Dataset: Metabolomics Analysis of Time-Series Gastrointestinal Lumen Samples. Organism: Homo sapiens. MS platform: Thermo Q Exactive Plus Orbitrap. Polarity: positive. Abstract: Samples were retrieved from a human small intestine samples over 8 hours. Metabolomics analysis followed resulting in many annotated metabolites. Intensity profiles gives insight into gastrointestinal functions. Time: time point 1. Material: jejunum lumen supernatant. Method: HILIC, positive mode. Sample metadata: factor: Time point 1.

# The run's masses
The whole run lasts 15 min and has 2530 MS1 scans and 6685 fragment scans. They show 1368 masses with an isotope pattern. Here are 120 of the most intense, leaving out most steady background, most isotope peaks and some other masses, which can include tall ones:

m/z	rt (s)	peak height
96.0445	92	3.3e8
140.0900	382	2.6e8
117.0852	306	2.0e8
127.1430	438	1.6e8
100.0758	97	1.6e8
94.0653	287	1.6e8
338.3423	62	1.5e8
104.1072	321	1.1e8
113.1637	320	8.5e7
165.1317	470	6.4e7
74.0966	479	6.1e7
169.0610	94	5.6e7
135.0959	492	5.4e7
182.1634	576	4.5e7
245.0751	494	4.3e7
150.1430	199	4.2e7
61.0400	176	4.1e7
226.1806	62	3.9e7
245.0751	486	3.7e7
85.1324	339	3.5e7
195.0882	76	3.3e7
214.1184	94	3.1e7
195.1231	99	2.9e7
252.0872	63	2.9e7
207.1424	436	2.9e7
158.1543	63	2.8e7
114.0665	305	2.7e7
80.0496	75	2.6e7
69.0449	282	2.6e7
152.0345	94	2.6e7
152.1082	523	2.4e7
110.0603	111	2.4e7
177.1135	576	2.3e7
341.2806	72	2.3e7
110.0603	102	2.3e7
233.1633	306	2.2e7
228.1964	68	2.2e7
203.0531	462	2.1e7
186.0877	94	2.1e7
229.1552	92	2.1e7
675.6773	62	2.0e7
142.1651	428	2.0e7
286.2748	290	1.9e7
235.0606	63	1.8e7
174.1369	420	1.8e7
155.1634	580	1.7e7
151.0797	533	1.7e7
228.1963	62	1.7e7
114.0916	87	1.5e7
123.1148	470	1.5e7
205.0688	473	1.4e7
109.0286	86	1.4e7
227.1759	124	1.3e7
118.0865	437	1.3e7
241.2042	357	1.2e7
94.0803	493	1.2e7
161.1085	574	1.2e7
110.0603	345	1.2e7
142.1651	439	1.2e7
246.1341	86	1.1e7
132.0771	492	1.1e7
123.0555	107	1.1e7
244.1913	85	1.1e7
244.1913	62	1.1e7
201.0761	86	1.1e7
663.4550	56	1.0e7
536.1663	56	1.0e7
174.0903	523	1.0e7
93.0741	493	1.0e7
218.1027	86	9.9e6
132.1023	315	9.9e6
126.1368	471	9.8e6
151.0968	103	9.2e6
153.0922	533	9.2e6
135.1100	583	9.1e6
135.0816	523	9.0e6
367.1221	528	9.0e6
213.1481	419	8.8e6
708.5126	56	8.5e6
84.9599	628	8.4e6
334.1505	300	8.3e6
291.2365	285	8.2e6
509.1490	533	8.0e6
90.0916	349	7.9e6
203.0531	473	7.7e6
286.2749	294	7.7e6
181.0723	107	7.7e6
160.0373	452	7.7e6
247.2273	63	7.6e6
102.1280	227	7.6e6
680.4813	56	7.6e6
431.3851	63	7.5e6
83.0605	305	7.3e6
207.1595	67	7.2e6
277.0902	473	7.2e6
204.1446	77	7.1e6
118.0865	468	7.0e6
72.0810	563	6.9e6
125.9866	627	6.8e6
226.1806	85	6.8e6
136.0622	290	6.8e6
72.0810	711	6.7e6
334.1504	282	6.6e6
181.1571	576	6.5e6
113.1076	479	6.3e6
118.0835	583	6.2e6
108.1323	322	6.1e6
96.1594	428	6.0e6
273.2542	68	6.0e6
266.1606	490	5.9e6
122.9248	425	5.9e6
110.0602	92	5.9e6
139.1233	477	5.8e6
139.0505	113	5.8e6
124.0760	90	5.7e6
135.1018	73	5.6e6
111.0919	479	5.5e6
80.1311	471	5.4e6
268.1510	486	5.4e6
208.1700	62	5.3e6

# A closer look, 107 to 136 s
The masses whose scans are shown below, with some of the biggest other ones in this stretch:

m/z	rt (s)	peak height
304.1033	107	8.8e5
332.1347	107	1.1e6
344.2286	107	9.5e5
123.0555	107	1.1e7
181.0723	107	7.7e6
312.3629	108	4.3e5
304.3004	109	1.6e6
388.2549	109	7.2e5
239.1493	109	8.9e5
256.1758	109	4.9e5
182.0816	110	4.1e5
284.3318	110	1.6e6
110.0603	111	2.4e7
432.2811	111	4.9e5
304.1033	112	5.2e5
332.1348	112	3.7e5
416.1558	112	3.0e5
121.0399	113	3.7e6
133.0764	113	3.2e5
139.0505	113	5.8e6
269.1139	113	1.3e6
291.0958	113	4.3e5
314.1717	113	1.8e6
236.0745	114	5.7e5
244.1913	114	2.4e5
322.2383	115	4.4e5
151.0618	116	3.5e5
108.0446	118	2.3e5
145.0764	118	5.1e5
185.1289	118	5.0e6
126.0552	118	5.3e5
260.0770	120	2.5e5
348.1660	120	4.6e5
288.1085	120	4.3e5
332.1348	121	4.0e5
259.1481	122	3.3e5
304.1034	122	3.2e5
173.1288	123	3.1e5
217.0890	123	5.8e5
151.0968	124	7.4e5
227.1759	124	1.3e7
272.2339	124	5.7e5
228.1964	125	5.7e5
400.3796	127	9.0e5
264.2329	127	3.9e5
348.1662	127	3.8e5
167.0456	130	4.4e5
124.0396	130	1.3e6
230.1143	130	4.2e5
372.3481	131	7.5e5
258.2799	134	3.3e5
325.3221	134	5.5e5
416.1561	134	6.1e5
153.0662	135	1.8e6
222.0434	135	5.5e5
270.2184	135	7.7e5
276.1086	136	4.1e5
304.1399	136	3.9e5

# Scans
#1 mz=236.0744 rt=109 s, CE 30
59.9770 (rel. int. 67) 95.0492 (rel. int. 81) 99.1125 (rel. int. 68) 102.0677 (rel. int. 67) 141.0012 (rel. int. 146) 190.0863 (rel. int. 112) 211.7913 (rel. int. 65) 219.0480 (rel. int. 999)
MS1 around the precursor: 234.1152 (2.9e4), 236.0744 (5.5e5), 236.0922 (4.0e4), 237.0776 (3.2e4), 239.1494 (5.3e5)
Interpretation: Diphenylsulfone, O=S(=O)(c1ccccc1)c1ccccc1; C12H10O2S, [M+NH4]+. No standard was run. Likely class: Benzene and substituted derivatives.
Possible structures for C12H10O2S [M+NH4]+ (probability):
- Diphenylsulfone, O=S(=O)(c1ccccc1)c1ccccc1, p=93%
- none of these, p=7%
Peak formulas, by exact mass:
- 95.0492 C6H7O+
- 141.0012 C6H5O2S+ (C6H9N lost)
- 190.0863 C11H12NO2+ (CH2S lost)
- 219.0480 C12H11O2S+ (NH3 lost)

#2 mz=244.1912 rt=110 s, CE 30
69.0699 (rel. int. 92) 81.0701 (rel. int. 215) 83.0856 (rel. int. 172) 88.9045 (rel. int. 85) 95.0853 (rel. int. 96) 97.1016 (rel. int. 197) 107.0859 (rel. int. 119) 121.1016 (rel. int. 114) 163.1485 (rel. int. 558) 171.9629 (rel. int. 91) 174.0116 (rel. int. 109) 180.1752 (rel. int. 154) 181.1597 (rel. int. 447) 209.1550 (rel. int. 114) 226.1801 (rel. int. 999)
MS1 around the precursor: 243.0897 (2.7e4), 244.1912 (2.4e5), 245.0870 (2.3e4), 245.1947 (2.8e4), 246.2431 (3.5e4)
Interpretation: Composition C13H26NO3+; not identified further. Likely class: Fatty Acyls.
Peak formulas, by exact mass:
- 69.0699 C5H9+
- 81.0701 C6H9+
- 83.0856 C6H11+
- 95.0853 C7H11+
- 97.1016 C7H13+
- 107.0859 C8H11+
- 121.1016 C9H13+
- 163.1485 C12H19+
- 180.1752 C12H22N+ (CH2O2 + H2O lost)
- 181.1597 C12H21O+ (CH5NO2 lost)
- 209.1550 C13H21O2+ (H2O + NH3 lost)
- 226.1801 C13H24NO2+ (H2O lost)

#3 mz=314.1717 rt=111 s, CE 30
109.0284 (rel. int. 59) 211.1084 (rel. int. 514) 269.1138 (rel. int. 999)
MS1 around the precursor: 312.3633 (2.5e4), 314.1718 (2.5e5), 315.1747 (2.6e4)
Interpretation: Composition C14H24N3O5+; not identified further.
Peak formulas, by exact mass:
- 109.0284 C6H5O2+
- 211.1084 C10H15N2O3+
- 269.1138 C12H17N2O5+ (C2H7N lost)

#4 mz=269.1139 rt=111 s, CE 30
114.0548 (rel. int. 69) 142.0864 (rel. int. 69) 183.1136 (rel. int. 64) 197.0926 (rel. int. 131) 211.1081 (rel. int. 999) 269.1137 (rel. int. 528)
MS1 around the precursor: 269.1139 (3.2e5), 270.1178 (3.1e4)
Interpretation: Elutes with scan 3, which has this ion among its fragments, so it may be a piece formed before the scan. Without that clue: Composition C12H17N2O5+; not identified further.
Peak formulas, by exact mass:
- 114.0548 C5H8NO2+
- 142.0864 C7H12NO2+
- 183.1136 C9H15N2O2+ (C3H2O3 lost)
- 197.0926 C9H13N2O3+ (C3H4O2 lost)
- 211.1081 C10H15N2O3+ (C2H2O2 lost)
- 269.1137 C12H17N2O5+ precursor

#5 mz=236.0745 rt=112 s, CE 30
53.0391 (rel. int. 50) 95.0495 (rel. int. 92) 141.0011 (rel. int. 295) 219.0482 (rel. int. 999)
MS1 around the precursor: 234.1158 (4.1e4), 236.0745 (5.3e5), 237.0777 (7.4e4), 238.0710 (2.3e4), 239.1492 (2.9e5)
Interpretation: Diphenylsulfone, O=S(=O)(c1ccccc1)c1ccccc1; C12H10O2S, [M+NH4]+. No standard was run. Likely class: Benzene and substituted derivatives.
Possible structures for C12H10O2S [M+NH4]+ (probability):
- Diphenylsulfone, O=S(=O)(c1ccccc1)c1ccccc1, p=95%
- none of these, p=5%
Peak formulas, by exact mass:
- 53.0391 C4H5+
- 95.0495 C6H7O+
- 141.0011 C6H5O2S+ (C6H9N lost)
- 219.0482 C12H11O2S+ (NH3 lost)

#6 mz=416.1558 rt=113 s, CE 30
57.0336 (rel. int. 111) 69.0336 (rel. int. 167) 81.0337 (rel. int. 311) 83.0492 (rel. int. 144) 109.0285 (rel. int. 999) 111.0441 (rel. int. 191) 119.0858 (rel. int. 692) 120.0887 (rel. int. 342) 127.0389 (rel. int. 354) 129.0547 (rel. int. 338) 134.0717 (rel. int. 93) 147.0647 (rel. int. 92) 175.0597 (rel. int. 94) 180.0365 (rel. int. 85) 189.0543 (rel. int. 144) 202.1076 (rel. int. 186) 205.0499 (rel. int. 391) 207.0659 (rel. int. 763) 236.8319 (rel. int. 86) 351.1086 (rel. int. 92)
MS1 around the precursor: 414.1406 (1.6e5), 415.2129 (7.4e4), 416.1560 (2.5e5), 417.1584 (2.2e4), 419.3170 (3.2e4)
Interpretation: Likely formula C18H22O10 ([M+NH4]+, ion C18H26NO10+).
Peak formulas, by exact mass:
- 57.0336 C3H5O+
- 69.0336 C4H5O+
- 81.0337 C5H5O+
- 83.0492 C5H7O+
- 109.0285 C6H5O2+
- 111.0441 C6H7O2+
- 119.0858 C9H11+
- 127.0389 C6H7O3+
- 129.0547 C6H9O3+
- 147.0647 C6H11O4+
- 175.0597 C7H11O5+
- 189.0543 C11H9O3+
- 202.1076 C9H16NO4+
- 205.0499 C11H9O4+
- 207.0659 C11H11O4+
- 351.1086 C17H19O8+

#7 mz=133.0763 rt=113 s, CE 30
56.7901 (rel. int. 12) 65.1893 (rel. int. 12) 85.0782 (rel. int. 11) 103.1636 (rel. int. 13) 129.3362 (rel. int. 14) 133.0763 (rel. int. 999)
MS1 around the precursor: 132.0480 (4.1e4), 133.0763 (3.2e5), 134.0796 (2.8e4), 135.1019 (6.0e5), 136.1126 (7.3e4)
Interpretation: Best ion formula, uncertain: C8H9N2+. Possibly formed in the source.

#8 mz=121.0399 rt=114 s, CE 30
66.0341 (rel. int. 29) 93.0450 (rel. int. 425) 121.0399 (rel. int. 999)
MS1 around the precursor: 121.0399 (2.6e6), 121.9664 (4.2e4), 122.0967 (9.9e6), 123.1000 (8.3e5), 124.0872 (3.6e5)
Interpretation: Composition C6H5N2O+; not identified further.
Possible structures for C6H4N2O [M+H]+ (probability):
- 2-formylpyrrole-1-carbonitrile, N#Cn1cccc1C=O, p=4%
- pyrrolo[1,2-a]imidazol-5-one, O=C1C=Cc2nccn21, p=4%
- 5-formyl-1H-pyrrole-2-carbonitrile, N#Cc1ccc(C=O)[nH]1, p=4%
- none of these, p=88%
Peak formulas, by exact mass:
- 66.0341 C4H4N+ (C2HNO lost)
- 93.0450 C5H5N2+ (CO lost)
- 121.0399 C6H5N2O+ precursor

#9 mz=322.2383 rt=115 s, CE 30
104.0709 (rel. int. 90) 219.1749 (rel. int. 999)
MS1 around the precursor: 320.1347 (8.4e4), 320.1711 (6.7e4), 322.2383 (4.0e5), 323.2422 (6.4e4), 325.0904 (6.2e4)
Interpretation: Composition C19H32NO3+; not identified further.
Peak formulas, by exact mass:
- 104.0709 C4H10NO2+
- 219.1749 C15H23O+

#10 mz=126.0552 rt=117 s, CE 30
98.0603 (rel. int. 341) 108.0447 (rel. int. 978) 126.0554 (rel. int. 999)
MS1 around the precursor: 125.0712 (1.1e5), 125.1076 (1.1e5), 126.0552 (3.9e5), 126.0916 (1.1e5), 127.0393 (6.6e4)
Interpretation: Composition C6H8NO2+; not identified further.
Peak formulas, by exact mass:
- 98.0603 C5H8NO+ (CO lost)
- 108.0447 C6H6NO+ (H2O lost)
- 126.0554 C6H8NO2+ precursor

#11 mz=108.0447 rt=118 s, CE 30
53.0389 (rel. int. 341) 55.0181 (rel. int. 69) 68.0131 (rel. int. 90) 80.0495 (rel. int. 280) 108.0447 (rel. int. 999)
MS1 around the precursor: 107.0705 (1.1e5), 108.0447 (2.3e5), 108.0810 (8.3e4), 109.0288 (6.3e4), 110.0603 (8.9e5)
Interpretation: Appears at about the same time as scan 10, which has this ion among its fragments, so it may be a piece formed before the scan. From this scan alone: Best ion formula, uncertain: C6H6NO+.
Possible structures for C6H7NO2 [M+H-H2O]+ (probability):
- 3-amino-4-hydroxycyclohexa-2,5-dien-1-one, NC1=CC(=O)C=CC1O, p=17%
- 6-(hydroxymethyl)pyridin-3-ol, OCc1ccc(O)cn1, p=7%
- 2-(hydroxymethyl)-3H-pyridin-4-one, O=C1C=CN=C(CO)C1, p=5%
- none of these, p=71%
Peak formulas, by exact mass:
- 53.0389 C4H5+ (C2HNO lost)
- 55.0181 C3H3O+ (C3H3N lost)
- 68.0131 C3H2NO+ (C3H4 lost)
- 80.0495 C5H6N+ (CO lost)
- 108.0447 C6H6NO+ precursor

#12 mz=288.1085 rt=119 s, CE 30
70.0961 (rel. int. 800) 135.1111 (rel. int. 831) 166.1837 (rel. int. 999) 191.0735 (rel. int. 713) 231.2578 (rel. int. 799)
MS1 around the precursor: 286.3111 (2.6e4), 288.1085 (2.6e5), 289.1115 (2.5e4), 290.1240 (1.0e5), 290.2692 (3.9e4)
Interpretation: Composition C12H18NO7+; not identified further. Another ion of the same compound would help confirm this. Some main peaks are unassigned, so the spectrum may be mixed.

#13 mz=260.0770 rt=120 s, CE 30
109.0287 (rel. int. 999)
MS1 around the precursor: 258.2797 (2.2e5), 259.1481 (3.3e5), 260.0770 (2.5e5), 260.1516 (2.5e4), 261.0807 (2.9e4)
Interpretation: Best ion formula, uncertain: C10H14NO7+.
Peak formulas, by exact mass:
- 109.0287 C6H5O2+

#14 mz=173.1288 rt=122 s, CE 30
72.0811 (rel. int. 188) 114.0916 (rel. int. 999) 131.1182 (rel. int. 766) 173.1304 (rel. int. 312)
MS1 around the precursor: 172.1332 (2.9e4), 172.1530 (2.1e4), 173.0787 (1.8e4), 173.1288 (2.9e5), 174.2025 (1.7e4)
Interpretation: Level 2: N-(4-acetamidobutyl)acetamide | C8H16N2O2 | [M+H]+ | CC(=O)NCCCCNC(C)=O. (Organic acids and derivatives / Carboxylic acids and derivatives).
Peak formulas, by exact mass:
- 72.0811 C4H10N+
- 114.0916 C6H12NO+ (C2H5NO lost)
- 131.1182 C6H15N2O+ (C2H2O lost)
- 173.1304 C8H17N2O2+ precursor

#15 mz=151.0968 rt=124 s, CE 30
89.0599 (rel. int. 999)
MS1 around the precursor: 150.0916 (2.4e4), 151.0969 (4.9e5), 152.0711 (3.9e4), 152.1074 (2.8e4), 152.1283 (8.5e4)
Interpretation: Likely formula C6H14O4 ([M+H]+, ion C6H15O4+).
Possible structures for C6H14O4 [M+H]+ (probability):
- Triethylene glycol, OCCOCCOCCO, p=41%
- none of these, p=59%
Peak formulas, by exact mass:
- 89.0599 C4H9O2+ (C2H6O2 lost)

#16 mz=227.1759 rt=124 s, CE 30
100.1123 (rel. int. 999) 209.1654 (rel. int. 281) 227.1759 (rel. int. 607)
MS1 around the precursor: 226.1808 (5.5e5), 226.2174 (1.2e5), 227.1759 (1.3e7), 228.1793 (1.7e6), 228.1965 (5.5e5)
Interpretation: Composition C12H23N2O2+; not identified further.
Peak formulas, by exact mass:
- 100.1123 C6H14N+
- 209.1654 C12H21N2O+ (H2O lost)
- 227.1759 C12H23N2O2+ precursor

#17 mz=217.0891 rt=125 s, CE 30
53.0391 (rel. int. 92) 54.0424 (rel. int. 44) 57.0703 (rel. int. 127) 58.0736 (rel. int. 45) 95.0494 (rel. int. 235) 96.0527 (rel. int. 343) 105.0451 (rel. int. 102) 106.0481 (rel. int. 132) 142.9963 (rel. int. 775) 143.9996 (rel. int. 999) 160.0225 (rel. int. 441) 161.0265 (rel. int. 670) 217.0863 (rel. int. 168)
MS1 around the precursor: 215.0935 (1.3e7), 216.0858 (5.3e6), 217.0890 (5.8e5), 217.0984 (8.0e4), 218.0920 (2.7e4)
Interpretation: Reads as magnesium adduct ion (MgC4H16N3O4Na+).

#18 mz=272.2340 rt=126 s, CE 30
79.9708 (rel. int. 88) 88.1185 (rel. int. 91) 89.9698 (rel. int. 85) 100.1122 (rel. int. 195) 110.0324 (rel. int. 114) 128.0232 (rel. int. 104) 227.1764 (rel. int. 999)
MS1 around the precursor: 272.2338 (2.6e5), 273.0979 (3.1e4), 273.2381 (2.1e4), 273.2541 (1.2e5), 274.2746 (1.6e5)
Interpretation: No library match. Ranked ion formulas (unconfirmed): C14H30N3O2+ 0.32. Losses from the precursor: C2H7N to 227.1764. Small ions: 100.1122 C6H14N+.

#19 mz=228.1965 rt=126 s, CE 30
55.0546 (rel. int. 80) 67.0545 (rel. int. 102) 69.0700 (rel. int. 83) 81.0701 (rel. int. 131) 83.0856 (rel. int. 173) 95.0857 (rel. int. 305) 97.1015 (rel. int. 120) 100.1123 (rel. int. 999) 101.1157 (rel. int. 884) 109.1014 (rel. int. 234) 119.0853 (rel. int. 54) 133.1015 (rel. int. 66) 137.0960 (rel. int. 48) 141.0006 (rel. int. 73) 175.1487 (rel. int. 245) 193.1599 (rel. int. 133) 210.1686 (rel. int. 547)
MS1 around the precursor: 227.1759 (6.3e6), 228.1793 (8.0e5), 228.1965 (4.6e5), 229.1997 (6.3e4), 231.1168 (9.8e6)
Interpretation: Tentatively 13-aminotridec-8-enoic acid, NCCCCC=CCCCCCCC(=O)O or a related isomer (C13H25NO2, [M+H]+). The spectrum may be mixed.
Peak formulas, by exact mass:
- 55.0546 C4H7+
- 67.0545 C5H7+
- 69.0700 C5H9+
- 81.0701 C6H9+
- 83.0856 C6H11+
- 95.0857 C7H11+
- 97.1015 C7H13+
- 100.1123 C6H14N+
- 109.1014 C8H13+
- 119.0853 C9H11+
- 133.1015 C10H13+
- 175.1487 C13H19+ (2 H2O + NH3 lost)
- 193.1599 C13H21O+ (H2O + NH3 lost)

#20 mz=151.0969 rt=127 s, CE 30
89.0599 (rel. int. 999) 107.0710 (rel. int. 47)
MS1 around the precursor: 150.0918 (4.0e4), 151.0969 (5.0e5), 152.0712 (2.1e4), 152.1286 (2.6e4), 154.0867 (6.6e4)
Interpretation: Likely formula C6H14O4 ([M+H]+, ion C6H15O4+).
Possible structures for C6H14O4 [M+H]+ (probability):
- Triethylene glycol, OCCOCCOCCO, p=41%
- none of these, p=59%
Peak formulas, by exact mass:
- 89.0599 C4H9O2+ (C2H6O2 lost)
- 107.0710 C4H11O3+ (C2H4O lost)

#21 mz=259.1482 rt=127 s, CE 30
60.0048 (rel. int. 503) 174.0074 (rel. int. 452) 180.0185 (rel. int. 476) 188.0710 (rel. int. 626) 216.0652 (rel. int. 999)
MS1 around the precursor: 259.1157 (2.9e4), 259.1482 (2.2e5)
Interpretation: Best ion formula, uncertain: C12H23N2O2S+. A better scan would help confirm this.

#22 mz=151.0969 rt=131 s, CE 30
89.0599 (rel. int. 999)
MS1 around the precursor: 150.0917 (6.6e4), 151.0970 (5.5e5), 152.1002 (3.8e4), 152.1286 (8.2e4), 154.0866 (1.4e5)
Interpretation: Likely formula C6H14O4 ([M+H]+, ion C6H15O4+).
Possible structures for C6H14O4 [M+H]+ (probability):
- Triethylene glycol, OCCOCCOCCO, p=41%
- none of these, p=59%
Peak formulas, by exact mass:
- 89.0599 C4H9O2+ (C2H6O2 lost)

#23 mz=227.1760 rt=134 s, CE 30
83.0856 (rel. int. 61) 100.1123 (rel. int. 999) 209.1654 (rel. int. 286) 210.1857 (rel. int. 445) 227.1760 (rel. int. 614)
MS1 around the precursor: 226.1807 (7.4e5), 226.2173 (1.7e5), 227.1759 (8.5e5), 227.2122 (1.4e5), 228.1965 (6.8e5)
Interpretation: Likely formula C12H22N2O2 ([M+H]+, ion C12H23N2O2+).
Possible structures for C12H22N2O2 [M+H]+ (probability):
- 1,8-diazacyclotetradecane-2,7-dione, O=C1CCCCC(=O)NCCCCCCN1, p=16%
- none of these, p=84%
Peak formulas, by exact mass:
- 83.0856 C6H11+
- 100.1123 C6H14N+
- 209.1654 C12H21N2O+ (H2O lost)
- 227.1760 C12H23N2O2+ precursor

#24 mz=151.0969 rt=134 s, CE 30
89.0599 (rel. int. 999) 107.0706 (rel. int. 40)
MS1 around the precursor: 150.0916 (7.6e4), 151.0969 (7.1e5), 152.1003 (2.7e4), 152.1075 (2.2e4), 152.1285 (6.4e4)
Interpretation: Likely formula C6H14O4 ([M+H]+, ion C6H15O4+).
Possible structures for C6H14O4 [M+H]+ (probability):
- Triethylene glycol, OCCOCCOCCO, p=41%
- none of these, p=59%
Peak formulas, by exact mass:
- 89.0599 C4H9O2+ (C2H6O2 lost)
- 107.0706 C4H11O3+ (C2H4O lost)

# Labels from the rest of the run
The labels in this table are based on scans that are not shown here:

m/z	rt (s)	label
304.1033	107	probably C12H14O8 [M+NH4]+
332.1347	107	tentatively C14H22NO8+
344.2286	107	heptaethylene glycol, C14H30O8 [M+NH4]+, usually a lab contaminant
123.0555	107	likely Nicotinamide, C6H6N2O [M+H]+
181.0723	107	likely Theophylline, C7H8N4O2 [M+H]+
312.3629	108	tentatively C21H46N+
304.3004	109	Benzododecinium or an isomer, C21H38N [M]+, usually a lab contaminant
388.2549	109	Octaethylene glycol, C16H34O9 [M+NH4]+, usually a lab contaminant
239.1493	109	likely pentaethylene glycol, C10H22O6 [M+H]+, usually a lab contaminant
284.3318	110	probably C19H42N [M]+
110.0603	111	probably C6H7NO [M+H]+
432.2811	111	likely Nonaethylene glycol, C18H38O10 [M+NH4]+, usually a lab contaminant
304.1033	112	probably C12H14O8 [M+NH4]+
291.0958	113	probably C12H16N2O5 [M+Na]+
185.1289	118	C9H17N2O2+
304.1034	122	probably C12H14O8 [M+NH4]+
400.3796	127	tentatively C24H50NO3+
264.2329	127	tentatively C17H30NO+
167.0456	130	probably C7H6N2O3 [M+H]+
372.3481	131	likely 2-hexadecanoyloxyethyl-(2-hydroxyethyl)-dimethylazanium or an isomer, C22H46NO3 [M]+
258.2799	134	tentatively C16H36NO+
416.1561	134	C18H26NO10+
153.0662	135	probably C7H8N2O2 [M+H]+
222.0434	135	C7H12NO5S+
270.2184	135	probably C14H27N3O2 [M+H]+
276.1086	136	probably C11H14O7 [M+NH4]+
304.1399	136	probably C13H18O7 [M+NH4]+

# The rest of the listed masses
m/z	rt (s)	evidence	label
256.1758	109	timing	probably [M+NH4]+ of the molecule that gives 239.1493 (likely pentaethylene glycol), usually a lab contaminant
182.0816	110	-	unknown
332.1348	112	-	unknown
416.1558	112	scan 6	probably C18H22O10 [M+NH4]+
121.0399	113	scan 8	C6H5N2O+
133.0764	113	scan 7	tentatively C8H9N2+
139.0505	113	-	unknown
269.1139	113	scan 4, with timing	probably [M+H]+ of the molecule that gives 291.0958 (C12H16N2O5)
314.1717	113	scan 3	C14H24N3O5+
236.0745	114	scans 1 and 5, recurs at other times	Diphenylsulfone, C12H10O2S [M+NH4]+, usually a lab contaminant (perhaps background, or a peak's tail)
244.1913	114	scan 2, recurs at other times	C13H26NO3+ (perhaps background, or a peak's tail)
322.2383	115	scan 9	C19H32NO3+
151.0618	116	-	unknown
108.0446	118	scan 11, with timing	C6H6NO+, probably an in-source fragment of the molecule that gives 126.0552 (C6H8NO2+)
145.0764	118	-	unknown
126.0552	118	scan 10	C6H8NO2+
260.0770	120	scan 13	tentatively C10H14NO7+
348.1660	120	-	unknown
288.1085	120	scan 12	probably C12H18NO7+ (the spectrum may be mixed)
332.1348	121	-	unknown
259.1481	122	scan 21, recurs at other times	tentatively C12H23N2O2S+ (perhaps background, or a peak's tail)
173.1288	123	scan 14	putatively N-(4-acetamidobutyl)acetamide, C8H16N2O2 [M+H]+
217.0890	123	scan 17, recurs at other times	probably a magnesium adduct ion (perhaps background, or a peak's tail)
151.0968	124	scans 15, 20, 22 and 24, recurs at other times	probably C6H14O4 [M+H]+ (perhaps background, or a peak's tail)
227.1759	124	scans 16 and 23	probably C12H22N2O2 [M+H]+
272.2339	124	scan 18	unknown
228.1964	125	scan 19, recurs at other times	tentatively 13-aminotridec-8-enoic acid or an isomer, C13H25NO2 [M+H]+ (the spectrum may be mixed) (perhaps background, or a peak's tail)
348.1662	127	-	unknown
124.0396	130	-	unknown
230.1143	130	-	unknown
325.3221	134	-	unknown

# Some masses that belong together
- At 109 s, 2 masses probably come from one molecule, likely pentaethylene glycol (C10H22O6), usually a lab contaminant: 239.1493 [M+H]+ and 256.1758 [M+NH4]+.
- At 113 s, 2 masses probably come from one molecule, C12H16N2O5: 291.0958 [M+Na]+ and 269.1139 [M+H]+.